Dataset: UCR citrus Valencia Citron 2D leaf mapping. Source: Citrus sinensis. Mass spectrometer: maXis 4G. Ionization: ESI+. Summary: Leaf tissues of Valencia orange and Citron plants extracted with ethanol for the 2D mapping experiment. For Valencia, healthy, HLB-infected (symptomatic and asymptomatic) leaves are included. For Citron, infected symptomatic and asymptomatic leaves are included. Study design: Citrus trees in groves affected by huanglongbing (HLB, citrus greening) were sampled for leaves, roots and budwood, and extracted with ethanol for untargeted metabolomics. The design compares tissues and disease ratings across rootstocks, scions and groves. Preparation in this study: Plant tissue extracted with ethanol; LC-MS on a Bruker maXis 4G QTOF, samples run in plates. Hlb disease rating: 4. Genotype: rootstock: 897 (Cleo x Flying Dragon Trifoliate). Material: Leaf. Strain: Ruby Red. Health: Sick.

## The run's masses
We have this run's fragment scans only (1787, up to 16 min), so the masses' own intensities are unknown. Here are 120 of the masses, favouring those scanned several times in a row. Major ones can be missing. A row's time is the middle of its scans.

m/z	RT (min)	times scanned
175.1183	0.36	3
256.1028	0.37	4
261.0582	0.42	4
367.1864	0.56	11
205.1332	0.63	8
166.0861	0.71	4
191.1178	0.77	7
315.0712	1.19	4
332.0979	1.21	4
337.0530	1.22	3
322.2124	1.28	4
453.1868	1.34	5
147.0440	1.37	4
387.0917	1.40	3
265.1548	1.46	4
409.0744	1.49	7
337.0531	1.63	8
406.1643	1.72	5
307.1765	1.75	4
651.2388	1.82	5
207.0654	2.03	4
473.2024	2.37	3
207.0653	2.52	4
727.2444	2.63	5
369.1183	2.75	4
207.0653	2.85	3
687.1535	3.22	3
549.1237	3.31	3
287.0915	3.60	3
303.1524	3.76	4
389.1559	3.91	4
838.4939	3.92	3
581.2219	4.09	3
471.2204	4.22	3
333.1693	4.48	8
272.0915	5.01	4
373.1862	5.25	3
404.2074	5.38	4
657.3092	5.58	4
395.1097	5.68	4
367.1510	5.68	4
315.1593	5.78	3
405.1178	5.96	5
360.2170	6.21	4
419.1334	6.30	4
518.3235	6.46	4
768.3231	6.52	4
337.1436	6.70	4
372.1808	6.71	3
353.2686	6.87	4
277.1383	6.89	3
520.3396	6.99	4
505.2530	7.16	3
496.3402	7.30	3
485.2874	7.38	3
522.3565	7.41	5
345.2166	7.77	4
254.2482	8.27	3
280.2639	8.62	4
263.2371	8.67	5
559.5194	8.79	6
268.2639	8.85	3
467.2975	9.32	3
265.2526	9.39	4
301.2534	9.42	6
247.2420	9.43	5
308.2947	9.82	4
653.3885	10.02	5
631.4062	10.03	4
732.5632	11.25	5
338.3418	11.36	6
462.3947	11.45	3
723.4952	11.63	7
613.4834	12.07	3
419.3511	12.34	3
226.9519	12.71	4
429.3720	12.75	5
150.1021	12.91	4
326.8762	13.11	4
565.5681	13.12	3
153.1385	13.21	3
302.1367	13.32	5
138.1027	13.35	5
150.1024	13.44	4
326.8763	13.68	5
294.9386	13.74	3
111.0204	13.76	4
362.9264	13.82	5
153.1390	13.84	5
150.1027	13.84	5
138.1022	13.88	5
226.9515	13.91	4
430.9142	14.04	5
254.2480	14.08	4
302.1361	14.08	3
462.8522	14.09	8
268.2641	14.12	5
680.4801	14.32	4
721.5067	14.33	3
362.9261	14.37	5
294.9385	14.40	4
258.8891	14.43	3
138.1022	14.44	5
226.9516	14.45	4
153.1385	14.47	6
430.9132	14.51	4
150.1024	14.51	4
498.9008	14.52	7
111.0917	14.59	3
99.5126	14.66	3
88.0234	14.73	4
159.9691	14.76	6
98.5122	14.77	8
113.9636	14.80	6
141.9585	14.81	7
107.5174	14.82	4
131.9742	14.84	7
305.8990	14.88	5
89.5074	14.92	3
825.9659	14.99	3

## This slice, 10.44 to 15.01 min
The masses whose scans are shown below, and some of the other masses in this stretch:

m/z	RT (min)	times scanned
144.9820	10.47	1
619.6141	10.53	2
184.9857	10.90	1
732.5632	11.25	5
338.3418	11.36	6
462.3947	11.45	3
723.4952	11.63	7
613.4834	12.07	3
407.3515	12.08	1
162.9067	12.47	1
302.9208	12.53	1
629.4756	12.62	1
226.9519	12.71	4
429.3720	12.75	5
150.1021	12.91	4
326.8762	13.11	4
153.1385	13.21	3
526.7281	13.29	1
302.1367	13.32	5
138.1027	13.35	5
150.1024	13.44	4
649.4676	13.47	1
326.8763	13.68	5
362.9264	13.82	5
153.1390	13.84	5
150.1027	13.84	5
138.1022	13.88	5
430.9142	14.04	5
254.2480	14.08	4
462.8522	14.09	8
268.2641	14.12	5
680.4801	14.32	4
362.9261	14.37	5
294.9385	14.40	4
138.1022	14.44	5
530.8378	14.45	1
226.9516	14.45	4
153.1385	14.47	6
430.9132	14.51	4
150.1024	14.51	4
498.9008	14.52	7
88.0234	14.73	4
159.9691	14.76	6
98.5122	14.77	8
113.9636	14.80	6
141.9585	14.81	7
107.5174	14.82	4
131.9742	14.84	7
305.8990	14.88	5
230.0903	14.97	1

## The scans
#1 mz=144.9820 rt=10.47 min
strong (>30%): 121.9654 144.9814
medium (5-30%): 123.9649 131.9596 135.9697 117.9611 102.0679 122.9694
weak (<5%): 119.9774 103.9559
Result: Reads as inorganic or metal-containing ion.

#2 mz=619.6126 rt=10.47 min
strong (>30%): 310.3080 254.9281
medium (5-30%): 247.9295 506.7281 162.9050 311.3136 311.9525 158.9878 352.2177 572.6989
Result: Best ion formula, uncertain: C40H79N2O2+. A better scan would help confirm this. Some main peaks are unassigned, so the spectrum may be mixed.

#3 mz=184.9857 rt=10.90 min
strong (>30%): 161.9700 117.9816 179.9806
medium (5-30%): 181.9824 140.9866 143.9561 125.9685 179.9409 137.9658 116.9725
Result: Reads as inorganic or metal-containing ion.

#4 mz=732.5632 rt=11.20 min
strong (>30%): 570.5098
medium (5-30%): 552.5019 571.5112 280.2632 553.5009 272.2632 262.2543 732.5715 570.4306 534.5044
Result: C40H78NO10+; most likely C40H77NO10 as [M+H]+. No structure assigned. Class: Sphingolipids.
Peaks:
m/z 280.2632 C18H34NO+
m/z 534.5044 C38H64N+
m/z 570.5098 C34H68NO5+
m/z 732.5715 precursor

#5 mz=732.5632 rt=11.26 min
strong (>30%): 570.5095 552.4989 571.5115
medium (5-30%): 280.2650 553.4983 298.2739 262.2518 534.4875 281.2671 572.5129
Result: C40H78NO10+; most likely C40H77NO10 as [M+H]+. No structure assigned. Class: Sphingolipids.
Peaks:
m/z 298.2739 C18H36NO2+
m/z 534.4875 C34H64NO3+
m/z 552.4989 C34H66NO4+
m/z 553.4983 C38H65O2+
m/z 570.5095 C34H68NO5+

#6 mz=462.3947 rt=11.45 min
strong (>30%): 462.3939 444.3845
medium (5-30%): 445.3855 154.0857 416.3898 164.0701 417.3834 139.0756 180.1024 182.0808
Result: Ion formula C29H52NO3+; adduct and structure open.
Peaks:
m/z 139.0756 C8H11O2+
m/z 154.0857 C8H12NO2+
m/z 164.0701 C9H10NO2+
m/z 180.1024 C10H14NO2+
m/z 182.0808 C9H12NO3+
m/z 416.3898 C28H50NO+
m/z 444.3845 C29H50NO2+
m/z 462.3939 precursor

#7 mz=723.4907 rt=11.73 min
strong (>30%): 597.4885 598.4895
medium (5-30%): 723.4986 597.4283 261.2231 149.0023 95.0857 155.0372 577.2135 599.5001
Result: Best ion formula, uncertain: C39H73NaO8P+. A better scan would help confirm this.

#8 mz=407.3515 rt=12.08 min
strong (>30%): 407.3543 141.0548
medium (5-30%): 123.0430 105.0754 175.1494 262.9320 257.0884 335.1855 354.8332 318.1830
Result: Small ions: 141.0548 C7H9O3+.

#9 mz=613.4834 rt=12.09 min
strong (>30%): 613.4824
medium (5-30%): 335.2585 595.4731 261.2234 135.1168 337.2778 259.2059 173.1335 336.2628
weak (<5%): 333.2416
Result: C39H65O5+; most likely C39H64O5 as [M+H]+. No structure assigned. Class: Glycerolipids.
Peaks:
m/z 135.1168 C10H15+
m/z 173.1335 C13H17+
m/z 259.2059 C18H27O+
m/z 335.2585 C21H35O3+
m/z 595.4731 C39H63O4+
m/z 613.4824 precursor

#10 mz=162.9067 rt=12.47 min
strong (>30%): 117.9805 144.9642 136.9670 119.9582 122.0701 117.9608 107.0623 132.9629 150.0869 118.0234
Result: Reads as inorganic or metal-containing ion.

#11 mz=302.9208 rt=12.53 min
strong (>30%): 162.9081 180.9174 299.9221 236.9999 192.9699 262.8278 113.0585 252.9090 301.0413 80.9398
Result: Reads as inorganic or metal-containing ion.

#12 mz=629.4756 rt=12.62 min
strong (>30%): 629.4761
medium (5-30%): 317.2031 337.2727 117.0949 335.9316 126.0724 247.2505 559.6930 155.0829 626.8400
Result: Best ion formula, uncertain: C37H66NaO6+. This spectrum alone may not be enough to confirm it.

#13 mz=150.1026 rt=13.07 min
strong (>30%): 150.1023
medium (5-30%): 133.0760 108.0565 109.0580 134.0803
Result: C8H12N3+; most likely C8H11N3 as [M+H]+. No structure assigned.
Peaks:
m/z 108.0565 C5H6N3+
m/z 133.0760 C8H9N2+
m/z 150.1023 precursor
Chance of each structure for C8H11N3 [M+H]+:
1-propan-2-yl-2H-pyrrolo[2,3-c]pyrazole, CC(C)n1[nH]cc2ccnc1-2 0.07
3-imino-4,5,6,7-tetrahydroisoindol-1-amine, N=C1N=C(N)C2=C1CCCC2 0.05
something else 0.88

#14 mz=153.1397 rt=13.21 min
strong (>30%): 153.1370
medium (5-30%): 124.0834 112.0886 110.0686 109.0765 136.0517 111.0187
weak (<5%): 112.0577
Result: Small ions: 109.0765 C6H9N2+.

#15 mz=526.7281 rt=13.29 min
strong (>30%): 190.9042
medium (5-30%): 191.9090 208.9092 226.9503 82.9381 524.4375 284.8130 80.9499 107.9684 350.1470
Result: Reads as inorganic or metal-containing ion.

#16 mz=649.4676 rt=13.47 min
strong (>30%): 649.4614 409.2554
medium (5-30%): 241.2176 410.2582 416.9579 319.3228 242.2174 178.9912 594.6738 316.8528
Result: Not annotated.

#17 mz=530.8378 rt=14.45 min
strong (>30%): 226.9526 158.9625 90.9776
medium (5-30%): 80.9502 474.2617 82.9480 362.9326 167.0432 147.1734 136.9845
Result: Reads as inorganic or metal-containing ion.

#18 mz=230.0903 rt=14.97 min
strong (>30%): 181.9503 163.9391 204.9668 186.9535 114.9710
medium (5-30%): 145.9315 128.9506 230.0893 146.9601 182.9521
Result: Best ion formula, uncertain: C14H13O3+. What was isolated is the M+1 isotope of that ion.

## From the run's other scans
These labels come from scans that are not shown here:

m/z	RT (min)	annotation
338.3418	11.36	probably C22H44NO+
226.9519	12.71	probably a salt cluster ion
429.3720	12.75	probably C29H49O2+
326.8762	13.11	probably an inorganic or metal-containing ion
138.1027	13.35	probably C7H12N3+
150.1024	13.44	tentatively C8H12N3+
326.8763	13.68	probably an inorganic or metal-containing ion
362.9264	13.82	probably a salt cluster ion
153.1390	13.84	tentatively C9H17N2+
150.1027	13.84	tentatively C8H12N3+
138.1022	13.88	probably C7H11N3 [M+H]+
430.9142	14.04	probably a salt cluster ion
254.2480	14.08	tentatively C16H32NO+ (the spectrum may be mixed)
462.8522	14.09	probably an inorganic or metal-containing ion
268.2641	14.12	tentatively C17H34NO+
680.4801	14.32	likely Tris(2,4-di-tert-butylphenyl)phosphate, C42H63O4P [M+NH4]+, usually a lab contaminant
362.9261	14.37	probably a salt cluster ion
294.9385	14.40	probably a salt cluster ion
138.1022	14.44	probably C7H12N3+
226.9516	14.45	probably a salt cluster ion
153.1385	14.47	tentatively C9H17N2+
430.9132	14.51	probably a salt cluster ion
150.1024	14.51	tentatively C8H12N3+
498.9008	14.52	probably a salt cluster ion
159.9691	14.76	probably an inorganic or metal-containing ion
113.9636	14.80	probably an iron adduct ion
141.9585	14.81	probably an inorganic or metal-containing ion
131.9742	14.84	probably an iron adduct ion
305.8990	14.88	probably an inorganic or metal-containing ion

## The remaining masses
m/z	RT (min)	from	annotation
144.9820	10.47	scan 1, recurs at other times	probably an inorganic or metal-containing ion (perhaps background, or a peak's tail)
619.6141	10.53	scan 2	tentatively C40H79N2O2+ (the spectrum may be mixed)
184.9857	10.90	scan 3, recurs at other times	probably an inorganic or metal-containing ion (perhaps background, or a peak's tail)
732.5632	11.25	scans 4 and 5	probably C40H77NO10 [M+H]+
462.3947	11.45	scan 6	C29H52NO3+
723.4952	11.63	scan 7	tentatively C39H73NaO8P+
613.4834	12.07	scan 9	probably C39H64O5 [M+H]+
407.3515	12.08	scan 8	not assigned
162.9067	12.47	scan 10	probably an inorganic or metal-containing ion
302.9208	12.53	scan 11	probably an inorganic or metal-containing ion
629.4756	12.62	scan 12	tentatively C37H66NaO6+
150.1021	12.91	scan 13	probably C8H11N3 [M+H]+
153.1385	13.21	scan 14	not assigned
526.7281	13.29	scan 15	probably an inorganic or metal-containing ion
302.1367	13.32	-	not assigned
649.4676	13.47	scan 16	not assigned
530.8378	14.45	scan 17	probably an inorganic or metal-containing ion
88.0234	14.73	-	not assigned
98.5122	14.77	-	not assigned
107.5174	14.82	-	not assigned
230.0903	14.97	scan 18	perhaps an isotope peak of C14H13O3+